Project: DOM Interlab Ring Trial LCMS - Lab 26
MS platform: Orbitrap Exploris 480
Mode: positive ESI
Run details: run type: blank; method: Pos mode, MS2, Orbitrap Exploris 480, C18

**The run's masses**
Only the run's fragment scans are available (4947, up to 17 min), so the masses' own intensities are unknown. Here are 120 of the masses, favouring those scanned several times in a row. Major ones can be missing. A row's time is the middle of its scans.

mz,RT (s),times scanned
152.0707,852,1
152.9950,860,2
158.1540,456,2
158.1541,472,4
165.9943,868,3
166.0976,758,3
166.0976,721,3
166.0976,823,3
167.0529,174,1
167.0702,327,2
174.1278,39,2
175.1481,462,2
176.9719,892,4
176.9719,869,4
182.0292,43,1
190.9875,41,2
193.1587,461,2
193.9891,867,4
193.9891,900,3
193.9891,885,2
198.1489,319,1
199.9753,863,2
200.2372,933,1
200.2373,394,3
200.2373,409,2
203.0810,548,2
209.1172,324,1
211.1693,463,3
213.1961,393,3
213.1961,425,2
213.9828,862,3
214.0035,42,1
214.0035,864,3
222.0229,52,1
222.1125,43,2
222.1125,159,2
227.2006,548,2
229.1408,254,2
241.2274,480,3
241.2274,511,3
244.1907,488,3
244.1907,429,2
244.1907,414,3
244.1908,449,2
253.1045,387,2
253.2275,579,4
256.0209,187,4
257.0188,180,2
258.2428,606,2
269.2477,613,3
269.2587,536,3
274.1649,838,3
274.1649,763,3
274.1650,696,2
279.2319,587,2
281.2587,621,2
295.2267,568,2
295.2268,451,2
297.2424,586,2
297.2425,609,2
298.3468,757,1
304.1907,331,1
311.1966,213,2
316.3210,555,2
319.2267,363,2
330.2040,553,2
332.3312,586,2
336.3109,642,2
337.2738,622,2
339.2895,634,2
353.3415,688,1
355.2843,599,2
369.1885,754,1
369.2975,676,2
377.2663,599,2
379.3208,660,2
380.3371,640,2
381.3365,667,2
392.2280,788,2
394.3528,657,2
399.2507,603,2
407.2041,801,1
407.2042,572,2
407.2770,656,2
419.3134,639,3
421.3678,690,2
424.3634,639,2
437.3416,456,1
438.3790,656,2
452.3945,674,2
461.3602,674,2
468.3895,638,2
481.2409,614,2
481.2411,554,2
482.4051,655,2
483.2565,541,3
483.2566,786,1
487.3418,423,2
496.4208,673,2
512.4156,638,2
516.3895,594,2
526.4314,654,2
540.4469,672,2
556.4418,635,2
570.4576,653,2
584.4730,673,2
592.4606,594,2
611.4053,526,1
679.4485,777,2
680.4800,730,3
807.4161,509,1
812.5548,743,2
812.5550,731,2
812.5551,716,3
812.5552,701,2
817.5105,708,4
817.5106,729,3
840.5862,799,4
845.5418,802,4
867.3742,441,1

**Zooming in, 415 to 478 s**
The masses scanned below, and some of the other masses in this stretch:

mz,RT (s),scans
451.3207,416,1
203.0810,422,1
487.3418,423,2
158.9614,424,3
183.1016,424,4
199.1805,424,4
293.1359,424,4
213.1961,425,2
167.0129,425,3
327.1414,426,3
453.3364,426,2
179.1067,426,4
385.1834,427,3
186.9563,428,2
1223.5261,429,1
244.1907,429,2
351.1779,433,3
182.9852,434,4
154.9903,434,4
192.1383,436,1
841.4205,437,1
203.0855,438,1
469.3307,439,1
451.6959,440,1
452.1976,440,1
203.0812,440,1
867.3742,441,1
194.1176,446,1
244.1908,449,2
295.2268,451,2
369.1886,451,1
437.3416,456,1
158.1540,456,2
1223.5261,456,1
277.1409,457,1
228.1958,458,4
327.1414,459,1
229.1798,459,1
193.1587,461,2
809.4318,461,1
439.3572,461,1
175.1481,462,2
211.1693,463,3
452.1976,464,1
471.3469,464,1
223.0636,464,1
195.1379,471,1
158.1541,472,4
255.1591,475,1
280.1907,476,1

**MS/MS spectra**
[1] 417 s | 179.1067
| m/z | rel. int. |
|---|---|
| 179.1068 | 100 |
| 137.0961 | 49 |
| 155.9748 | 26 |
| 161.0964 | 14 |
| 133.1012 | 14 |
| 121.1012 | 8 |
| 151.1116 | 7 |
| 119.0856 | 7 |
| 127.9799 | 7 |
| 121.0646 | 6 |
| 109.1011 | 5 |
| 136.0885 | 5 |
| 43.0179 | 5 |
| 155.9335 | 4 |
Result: Ion formula C11H15O2+; adduct and structure open. Confidence 1.00.
Peak formulas, by exact mass: 179.1068 C11H15O2+ precursor | 161.0964 C11H13O+ loss of H2O | 151.1116 C10H15O+ loss of CO | 137.0961 C9H13O+ loss of C2H2O | 133.1012 C10H13+ loss of CH2O2 | 121.1012 C9H13+ loss of C2H2O2 | 121.0646 C8H9O+ loss of C3H6O | 119.0856 C9H11+ loss of C2H4O2 | 109.1011 C8H13+ loss of C3H2O2 | 43.0179 C2H3O+

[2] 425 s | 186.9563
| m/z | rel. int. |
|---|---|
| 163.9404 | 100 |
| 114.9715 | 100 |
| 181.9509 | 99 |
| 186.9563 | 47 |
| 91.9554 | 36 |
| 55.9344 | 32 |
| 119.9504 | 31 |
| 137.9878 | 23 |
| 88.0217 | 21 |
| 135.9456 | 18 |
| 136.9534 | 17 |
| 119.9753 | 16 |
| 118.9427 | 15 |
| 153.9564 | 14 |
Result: Likely inorganic or metal-containing ion. Confidence 0.80.

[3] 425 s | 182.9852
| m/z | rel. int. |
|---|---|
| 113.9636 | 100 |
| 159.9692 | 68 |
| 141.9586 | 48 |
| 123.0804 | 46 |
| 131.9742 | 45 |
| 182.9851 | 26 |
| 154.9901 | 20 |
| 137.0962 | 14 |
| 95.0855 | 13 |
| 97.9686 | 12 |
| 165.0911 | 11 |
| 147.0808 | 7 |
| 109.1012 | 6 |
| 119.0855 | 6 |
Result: Mass differences fit CO to 154.9901.

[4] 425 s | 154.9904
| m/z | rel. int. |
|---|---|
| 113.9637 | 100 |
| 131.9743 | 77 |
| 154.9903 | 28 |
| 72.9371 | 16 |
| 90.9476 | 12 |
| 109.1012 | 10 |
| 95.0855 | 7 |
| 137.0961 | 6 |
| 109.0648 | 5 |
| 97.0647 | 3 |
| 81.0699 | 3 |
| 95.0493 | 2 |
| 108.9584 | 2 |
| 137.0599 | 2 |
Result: Reads as iron adduct ion (FeC4H7N2O+). Confidence 0.92.

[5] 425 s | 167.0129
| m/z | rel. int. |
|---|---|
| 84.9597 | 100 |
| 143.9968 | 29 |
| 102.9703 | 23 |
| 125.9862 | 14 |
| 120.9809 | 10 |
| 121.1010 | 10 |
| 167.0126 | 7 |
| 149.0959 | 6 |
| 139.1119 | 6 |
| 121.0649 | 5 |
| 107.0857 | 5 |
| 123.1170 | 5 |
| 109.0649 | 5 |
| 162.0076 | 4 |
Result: Likely inorganic or metal-containing ion. Confidence 0.80.

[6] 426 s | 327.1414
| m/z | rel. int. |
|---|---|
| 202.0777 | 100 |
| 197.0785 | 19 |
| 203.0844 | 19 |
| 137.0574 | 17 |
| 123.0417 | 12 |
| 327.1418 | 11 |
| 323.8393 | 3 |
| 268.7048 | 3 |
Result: Tentative composition C14H24NaO7+. Some main peaks are unassigned, so the spectrum may be mixed.

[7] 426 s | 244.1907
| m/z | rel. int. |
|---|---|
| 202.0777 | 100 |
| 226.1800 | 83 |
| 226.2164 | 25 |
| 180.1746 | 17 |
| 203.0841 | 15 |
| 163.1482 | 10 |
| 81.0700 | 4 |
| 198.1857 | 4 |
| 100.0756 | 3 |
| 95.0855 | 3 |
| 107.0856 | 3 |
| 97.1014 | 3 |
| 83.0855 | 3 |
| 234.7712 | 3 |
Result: Ion C13H26NO3+, likely [M+H]+ of C13H25NO3; structure open. Some main peaks are unassigned, so the spectrum may be mixed.

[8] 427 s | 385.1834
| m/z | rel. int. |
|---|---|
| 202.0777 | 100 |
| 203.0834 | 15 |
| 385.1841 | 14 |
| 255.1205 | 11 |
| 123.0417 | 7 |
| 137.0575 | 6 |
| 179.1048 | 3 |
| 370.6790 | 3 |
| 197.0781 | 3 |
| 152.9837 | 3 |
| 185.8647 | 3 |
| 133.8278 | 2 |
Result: Tentative composition C17H30NaO8+.

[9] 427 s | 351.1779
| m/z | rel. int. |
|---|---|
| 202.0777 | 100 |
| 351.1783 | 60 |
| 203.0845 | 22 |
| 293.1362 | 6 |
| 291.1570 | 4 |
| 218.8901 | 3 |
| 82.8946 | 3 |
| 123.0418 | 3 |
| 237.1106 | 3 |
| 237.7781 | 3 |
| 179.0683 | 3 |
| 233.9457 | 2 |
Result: Tentative composition C17H28NaO6+. This spectrum alone may not be enough to confirm it.

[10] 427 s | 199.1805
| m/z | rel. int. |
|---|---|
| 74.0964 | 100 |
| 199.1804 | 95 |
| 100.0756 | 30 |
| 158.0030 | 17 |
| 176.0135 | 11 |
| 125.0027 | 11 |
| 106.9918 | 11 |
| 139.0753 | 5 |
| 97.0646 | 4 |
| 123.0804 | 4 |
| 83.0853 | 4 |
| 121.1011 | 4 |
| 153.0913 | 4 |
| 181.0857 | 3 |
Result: [M+H]+ of C11H22N2O; a weak lead is 3-cyclohexyl-1,1-diethylurea, CCN(CC)C(=O)NC1CCCCC1 or something close to it. Confidence 0.50. Class: Organic carbonic acids and derivatives.
Ranked candidates for C11H22N2O [M+H]+: 0.47 3-cyclohexyl-1,1-diethylurea, CCN(CC)C(=O)NC1CCCCC1 | 0.53 none of these
Peak formulas, by exact mass: 199.1804 C11H23N2O+ precursor | 100.0756 C5H10NO+ loss of C6H13N | 97.0646 C6H9O+ | 83.0853 C6H11+ | 74.0964 C4H12N+

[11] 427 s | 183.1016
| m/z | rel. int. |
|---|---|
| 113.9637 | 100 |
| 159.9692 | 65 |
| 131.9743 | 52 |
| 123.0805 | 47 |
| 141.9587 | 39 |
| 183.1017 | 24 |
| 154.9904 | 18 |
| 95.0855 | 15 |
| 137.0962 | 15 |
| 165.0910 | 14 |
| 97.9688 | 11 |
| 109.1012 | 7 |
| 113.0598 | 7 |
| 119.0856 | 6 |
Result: Ion formula C10H15O3+; adduct and structure open. A better scan would help confirm this. Some main peaks are unassigned, so the spectrum may be mixed.

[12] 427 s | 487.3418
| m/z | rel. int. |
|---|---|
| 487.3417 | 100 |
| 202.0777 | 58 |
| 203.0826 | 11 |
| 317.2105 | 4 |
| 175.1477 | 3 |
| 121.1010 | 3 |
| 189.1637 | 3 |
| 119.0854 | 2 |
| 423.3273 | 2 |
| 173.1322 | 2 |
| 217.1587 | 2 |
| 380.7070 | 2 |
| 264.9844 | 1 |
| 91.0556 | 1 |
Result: Ion C30H47O5+, likely [M+H]+ of C30H46O5; structure open. Confidence 0.72.
Peak formulas, by exact mass: 487.3417 C30H47O5+ precursor | 317.2105 C20H29O3+ | 189.1637 C14H21+ | 175.1477 C13H19+ | 121.1010 C9H13+

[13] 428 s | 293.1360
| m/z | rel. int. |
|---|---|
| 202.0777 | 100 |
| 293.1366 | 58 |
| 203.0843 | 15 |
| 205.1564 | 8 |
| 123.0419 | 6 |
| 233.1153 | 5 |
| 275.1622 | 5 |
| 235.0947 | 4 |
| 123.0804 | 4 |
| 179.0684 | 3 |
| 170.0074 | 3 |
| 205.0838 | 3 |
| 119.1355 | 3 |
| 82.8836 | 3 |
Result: Ion formula C14H22NaO5+; adduct and structure open. This ion alone may not settle the call.

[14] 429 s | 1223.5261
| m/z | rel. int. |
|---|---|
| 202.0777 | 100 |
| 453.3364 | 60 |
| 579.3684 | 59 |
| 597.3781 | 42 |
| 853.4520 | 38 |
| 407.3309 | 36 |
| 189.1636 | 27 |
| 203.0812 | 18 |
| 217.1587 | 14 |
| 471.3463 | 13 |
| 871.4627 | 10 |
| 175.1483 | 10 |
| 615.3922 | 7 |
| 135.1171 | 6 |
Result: Low-mass fragments fit 135.1171 C10H15+.

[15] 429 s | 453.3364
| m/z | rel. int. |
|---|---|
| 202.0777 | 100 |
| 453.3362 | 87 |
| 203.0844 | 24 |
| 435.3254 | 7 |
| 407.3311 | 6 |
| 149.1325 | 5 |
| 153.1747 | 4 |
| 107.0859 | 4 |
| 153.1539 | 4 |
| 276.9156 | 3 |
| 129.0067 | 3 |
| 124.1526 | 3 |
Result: Ion C30H45O3+, likely [M+H]+ of C30H44O3; structure open. Confidence 0.72. Class: Prenol lipids.
Peak formulas, by exact mass: 453.3362 C30H45O3+ precursor | 435.3254 C30H43O2+ loss of H2O | 407.3311 C29H43O+ loss of CH2O2 | 149.1325 C11H17+ | 107.0859 C8H11+

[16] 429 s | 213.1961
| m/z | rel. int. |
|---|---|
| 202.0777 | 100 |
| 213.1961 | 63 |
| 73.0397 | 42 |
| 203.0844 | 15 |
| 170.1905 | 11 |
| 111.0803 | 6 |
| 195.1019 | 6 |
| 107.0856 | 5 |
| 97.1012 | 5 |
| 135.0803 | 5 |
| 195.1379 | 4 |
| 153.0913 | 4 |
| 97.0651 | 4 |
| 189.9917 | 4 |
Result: Ion C12H25N2O+, likely [M+H]+ of C12H24N2O; structure open.

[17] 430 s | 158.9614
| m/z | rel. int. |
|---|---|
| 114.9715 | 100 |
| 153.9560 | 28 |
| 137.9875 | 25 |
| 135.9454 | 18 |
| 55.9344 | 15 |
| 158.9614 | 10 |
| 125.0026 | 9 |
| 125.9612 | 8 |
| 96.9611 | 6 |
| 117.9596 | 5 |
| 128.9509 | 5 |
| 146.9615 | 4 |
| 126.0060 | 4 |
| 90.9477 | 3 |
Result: Likely salt cluster ion. Confidence 0.80.

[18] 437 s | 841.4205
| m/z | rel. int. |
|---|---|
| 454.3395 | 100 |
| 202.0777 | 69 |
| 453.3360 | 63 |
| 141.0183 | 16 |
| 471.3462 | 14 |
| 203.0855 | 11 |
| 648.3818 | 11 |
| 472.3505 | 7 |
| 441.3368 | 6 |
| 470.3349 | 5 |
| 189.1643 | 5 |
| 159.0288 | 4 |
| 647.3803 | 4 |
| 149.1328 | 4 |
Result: Ion C42H65O17+, likely [M+H]+ of C42H64O17; structure open. Confidence 0.94.
Peak formulas, by exact mass: 647.3803 C36H55O10+ | 471.3462 C30H47O4+ | 453.3360 C30H45O3+ | 441.3368 C29H45O3+ | 189.1643 C14H21+ | 159.0288 C6H7O5+ | 149.1328 C11H17+ | 141.0183 C6H5O4+

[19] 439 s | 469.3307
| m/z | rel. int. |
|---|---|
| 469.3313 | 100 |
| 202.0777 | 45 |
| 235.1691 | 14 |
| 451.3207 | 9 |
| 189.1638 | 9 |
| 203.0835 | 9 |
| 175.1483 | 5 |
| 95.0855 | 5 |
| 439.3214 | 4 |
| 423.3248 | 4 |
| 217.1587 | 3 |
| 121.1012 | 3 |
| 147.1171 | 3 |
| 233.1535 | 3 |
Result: Ion formula C30H45O4+; adduct and structure open. Confidence 1.00.
Peak formulas, by exact mass: 469.3313 C30H45O4+ precursor | 451.3207 C30H43O3+ loss of H2O | 439.3214 C29H43O3+ loss of CH2O | 423.3248 C29H43O2+ loss of CH2O2 | 235.1691 C15H23O2+ | 233.1535 C15H21O2+ | 217.1587 C15H21O+ | 189.1638 C14H21+ | 175.1483 C13H19+ | 147.1171 C11H15+ | 121.1012 C9H13+ | 95.0855 C7H11+

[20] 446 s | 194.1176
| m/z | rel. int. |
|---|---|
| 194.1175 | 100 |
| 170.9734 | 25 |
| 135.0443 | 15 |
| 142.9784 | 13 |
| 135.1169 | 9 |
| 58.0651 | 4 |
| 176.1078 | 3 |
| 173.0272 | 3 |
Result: Ion C11H16NO2+, likely [M+H]+ of C11H15NO2; structure open.

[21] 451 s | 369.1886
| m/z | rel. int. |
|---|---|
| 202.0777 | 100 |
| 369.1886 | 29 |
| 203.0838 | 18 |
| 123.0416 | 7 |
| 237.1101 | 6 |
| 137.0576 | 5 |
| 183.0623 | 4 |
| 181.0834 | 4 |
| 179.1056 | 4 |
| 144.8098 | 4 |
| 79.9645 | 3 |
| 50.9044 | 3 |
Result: Tentative composition C17H30NaO7+.

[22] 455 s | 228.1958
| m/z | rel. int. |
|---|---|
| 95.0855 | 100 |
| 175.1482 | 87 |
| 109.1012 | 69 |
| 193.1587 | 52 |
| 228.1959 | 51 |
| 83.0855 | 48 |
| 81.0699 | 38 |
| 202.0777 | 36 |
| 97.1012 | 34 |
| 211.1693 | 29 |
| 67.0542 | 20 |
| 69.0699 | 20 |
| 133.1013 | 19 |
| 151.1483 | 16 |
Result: Ion formula C13H26NO2+; adduct and structure open. Confidence 1.00.
Peak formulas, by exact mass: 228.1959 C13H26NO2+ precursor | 211.1693 C13H23O2+ loss of NH3 | 193.1587 C13H21O+ loss of H2O + NH3 | 175.1482 C13H19+ loss of 2 H2O + NH3 | 151.1483 C11H19+ loss of C2H7NO2 | 133.1013 C10H13+ | 109.1012 C8H13+ | 97.1012 C7H13+ | 95.0855 C7H11+ | 83.0855 C6H11+ | 81.0699 C6H9+ | 69.0699 C5H9+ | 67.0542 C5H7+

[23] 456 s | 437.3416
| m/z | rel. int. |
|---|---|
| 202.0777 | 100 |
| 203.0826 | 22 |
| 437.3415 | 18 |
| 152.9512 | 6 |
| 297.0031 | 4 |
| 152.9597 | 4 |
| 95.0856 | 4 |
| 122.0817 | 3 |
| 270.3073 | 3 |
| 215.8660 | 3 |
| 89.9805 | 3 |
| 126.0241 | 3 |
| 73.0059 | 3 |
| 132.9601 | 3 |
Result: Ranked ion formulas (unconfirmed): C30H45O2+ 0.20.

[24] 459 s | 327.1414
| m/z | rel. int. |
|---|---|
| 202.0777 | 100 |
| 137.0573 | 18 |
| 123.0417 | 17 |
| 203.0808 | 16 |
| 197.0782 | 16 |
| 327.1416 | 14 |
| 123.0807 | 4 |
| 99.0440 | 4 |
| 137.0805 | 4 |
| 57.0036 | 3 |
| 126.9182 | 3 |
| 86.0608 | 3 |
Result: Tentative composition C14H24NaO7+. Some main peaks are unassigned, so the spectrum may be mixed.

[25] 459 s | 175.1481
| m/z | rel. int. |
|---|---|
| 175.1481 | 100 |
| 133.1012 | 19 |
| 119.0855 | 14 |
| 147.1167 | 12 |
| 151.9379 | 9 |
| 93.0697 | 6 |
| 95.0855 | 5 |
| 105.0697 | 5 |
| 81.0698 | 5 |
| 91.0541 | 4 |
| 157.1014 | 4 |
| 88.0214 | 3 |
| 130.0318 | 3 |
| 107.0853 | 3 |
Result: Ion formula C13H19+; adduct and structure open. Confidence 1.00.
Peak formulas, by exact mass: 175.1481 C13H19+ precursor | 147.1167 C11H15+ loss of C2H4 | 133.1012 C10H13+ loss of C3H6 | 119.0855 C9H11+ loss of C4H8 | 107.0853 C8H11+ loss of C5H8 | 105.0697 C8H9+ loss of C5H10 | 95.0855 C7H11+ loss of C6H8 | 93.0697 C7H9+ loss of C6H10 | 91.0541 C7H7+ loss of C6H12 | 81.0698 C6H9+ loss of C7H10

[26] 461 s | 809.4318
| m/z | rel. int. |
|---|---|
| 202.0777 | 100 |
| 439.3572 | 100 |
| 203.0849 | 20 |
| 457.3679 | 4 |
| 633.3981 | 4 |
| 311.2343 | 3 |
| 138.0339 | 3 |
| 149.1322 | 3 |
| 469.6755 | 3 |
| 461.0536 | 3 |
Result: Tentative composition C42H65O15+. Confidence 0.54.
Ranked candidates for C42H64O15 [M+H]+: 0.20 CC1(CO)CCC2(C)CCC3(C)C(=CC(=O)C4C5(C)CCC(OC6OC(C(=O)O)C(O)C(O)C6OC6OC(C(=O)O)C(O)C(O)C6O)C(C)(C)C5CCC43C)C2C1 | 0.04 Oleanane -2H, +1O, 1COOH, O-HexA-HexA, CC1(C(=O)O)CCC2(C)CCC3(C)C(=CCC4C5(C)CCC(OC6OC(C(=O)O)C(O)C(O)C6OC6OC(C(=O)O)C(O)C(O)C6O)C(C)(C)C5CCC43C)C2C1 | 0.76 none of these
Peak formulas, by exact mass: 457.3679 C30H49O3+ | 439.3572 C30H47O2+

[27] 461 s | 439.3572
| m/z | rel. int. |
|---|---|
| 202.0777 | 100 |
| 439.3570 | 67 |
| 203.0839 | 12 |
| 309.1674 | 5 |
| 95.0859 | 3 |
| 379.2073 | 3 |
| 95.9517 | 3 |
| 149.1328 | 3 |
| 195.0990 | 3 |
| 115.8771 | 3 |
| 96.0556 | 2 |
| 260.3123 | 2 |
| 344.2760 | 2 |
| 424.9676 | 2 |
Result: Ranked ion formulas (unconfirmed): C30H47O2+ 0.53.

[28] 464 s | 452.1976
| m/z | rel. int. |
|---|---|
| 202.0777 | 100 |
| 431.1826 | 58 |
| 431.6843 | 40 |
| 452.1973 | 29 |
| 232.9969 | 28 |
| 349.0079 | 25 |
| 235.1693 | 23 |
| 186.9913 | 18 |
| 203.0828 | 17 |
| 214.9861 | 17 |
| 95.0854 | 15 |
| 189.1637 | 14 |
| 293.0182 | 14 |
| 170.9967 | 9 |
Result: Low-mass fragments fit 95.0854 C7H11+.

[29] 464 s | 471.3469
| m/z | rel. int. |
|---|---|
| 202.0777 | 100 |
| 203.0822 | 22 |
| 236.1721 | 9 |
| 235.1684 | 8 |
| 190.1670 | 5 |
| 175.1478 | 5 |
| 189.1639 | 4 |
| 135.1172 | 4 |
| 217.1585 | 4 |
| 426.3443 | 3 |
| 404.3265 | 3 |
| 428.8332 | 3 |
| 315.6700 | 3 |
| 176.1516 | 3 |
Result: Ion C30H47O4+, likely [M+H]+ of C30H46O4; structure open. Confidence 0.85. Class: Prenol lipids.
Ranked candidates for C30H46O4 [M+H]+: 0.26 enoxolone, CC1(C(=O)O)CCC2(C)CCC3(C)C(=CC(=O)C4C5(C)CCC(O)C(C)(C)C5CCC43C)C2C1 | 0.74 none of these
Peak formulas, by exact mass: 235.1684 C15H23O2+ | 175.1478 C13H19+

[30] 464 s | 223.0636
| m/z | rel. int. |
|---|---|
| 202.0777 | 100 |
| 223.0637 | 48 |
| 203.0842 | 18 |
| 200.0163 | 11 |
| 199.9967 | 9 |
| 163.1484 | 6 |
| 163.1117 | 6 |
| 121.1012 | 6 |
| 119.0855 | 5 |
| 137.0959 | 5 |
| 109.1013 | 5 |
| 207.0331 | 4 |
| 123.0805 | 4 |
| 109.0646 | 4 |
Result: Unknown.

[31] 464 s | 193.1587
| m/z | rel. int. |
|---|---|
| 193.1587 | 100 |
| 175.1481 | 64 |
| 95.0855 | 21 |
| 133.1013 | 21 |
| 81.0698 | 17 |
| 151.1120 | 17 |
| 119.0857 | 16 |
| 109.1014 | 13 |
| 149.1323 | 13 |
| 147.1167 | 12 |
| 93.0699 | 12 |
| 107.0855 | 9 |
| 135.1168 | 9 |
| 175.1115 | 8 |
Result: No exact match. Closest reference: 12-Hydroxy lauric acid, O=C(O)CCCCCCCCCCCO ([M+H-2H2O]+ 181.1587), shifted by +12.0000 (+C). Ion formula C13H21O+. The scaffold is a hypothesis.
Peak formulas, by exact mass: 193.1587 C13H21O+ precursor | 175.1481 C13H19+ loss of H2O | 151.1120 C10H15O+ loss of C3H6 | 149.1323 C11H17+ loss of C2H4O | 147.1167 C11H15+ loss of C2H6O | 135.1168 C10H15+ loss of C3H6O | 133.1013 C10H13+ loss of C3H8O | 119.0857 C9H11+ loss of C4H10O | 109.1014 C8H13+ loss of C5H8O | 107.0855 C8H11+ loss of C5H10O | 95.0855 C7H11+ loss of C6H10O | 93.0699 C7H9+ | 81.0698 C6H9+

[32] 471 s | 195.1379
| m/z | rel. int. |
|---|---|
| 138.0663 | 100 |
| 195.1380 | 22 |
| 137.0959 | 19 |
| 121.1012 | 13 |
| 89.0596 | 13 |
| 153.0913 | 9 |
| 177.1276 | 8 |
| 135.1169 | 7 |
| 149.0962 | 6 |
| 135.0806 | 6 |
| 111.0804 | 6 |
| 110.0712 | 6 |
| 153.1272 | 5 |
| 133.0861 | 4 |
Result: Ion C12H19O2+, likely [M+H]+ of C12H18O2; structure open.

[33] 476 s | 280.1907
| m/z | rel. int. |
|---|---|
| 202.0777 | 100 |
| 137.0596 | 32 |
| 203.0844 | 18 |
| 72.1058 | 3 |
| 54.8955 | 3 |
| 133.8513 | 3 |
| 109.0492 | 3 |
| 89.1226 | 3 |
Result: Tentative composition C16H26NO3+. This ion alone may not settle the call. Some main peaks are unassigned, so the spectrum may be mixed.

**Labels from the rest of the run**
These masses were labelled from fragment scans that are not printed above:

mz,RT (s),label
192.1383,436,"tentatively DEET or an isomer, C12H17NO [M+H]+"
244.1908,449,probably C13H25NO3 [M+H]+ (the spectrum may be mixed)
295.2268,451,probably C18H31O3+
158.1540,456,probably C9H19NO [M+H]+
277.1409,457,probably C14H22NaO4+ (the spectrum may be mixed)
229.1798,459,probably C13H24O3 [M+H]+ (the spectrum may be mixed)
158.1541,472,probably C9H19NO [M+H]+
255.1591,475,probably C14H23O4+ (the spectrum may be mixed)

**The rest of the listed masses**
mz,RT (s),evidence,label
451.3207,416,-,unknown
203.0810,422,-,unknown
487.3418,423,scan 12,probably C30H46O5 [M+H]+
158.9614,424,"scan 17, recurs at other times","probably a salt cluster ion (perhaps background, or a peak's tail)"
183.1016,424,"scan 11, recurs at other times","probably C10H15O3+ (the spectrum may be mixed) (perhaps background, or a peak's tail)"
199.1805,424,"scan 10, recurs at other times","tentatively 3-cyclohexyl-1,1-diethylurea or an isomer, C11H22N2O [M+H]+ (perhaps background, or a peak's tail)"
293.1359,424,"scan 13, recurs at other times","probably C14H22NaO5+ (perhaps background, or a peak's tail)"
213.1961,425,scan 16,probably C12H24N2O [M+H]+
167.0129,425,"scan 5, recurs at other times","probably an inorganic or metal-containing ion (perhaps background, or a peak's tail)"
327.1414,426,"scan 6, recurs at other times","tentatively C14H24NaO7+ (the spectrum may be mixed) (perhaps background, or a peak's tail)"
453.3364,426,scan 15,probably C30H44O3 [M+H]+
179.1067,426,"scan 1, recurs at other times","C11H15O2+ (perhaps background, or a peak's tail)"
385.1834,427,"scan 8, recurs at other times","tentatively C17H30NaO8+ (perhaps background, or a peak's tail)"
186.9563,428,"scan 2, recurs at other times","probably an inorganic or metal-containing ion (perhaps background, or a peak's tail)"
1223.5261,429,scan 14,unknown
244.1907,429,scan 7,probably C13H25NO3 [M+H]+ (the spectrum may be mixed)
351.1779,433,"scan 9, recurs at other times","tentatively C17H28NaO6+ (perhaps background, or a peak's tail)"
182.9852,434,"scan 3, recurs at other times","unknown (perhaps background, or a peak's tail)"
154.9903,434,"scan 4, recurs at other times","probably an iron adduct ion (perhaps background, or a peak's tail)"
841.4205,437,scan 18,probably C42H64O17 [M+H]+
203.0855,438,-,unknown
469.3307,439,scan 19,C30H45O4+
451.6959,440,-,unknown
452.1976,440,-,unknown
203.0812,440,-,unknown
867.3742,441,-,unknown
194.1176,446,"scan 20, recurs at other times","probably C11H15NO2 [M+H]+ (perhaps background, or a peak's tail)"
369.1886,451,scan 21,tentatively C17H30NaO7+
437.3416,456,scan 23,unknown
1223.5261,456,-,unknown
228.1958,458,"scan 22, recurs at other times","C13H26NO2+ (perhaps background, or a peak's tail)"
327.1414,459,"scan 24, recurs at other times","tentatively C14H24NaO7+ (the spectrum may be mixed) (perhaps background, or a peak's tail)"
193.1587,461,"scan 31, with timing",probably [M+H-2H2O]+ of the molecule that gives 229.1798 (C13H24O3)
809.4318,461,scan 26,tentatively C42H65O15+
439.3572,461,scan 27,unknown
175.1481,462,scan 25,C13H19+
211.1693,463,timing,probably [M+H-H2O]+ of the molecule that gives 229.1798 (C13H24O3)
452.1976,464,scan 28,unknown
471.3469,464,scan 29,probably C30H46O4 [M+H]+
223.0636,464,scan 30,unknown
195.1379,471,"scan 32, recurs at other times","probably C12H18O2 [M+H]+ (perhaps background, or a peak's tail)"
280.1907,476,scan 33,tentatively C16H26NO3+ (the spectrum may be mixed)

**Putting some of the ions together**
- At 459 s, 3 masses probably come from one molecule, C13H24O3: 229.1798 [M+H]+, 211.1693 [M+H-H2O]+ and 193.1587 [M+H-2H2O]+.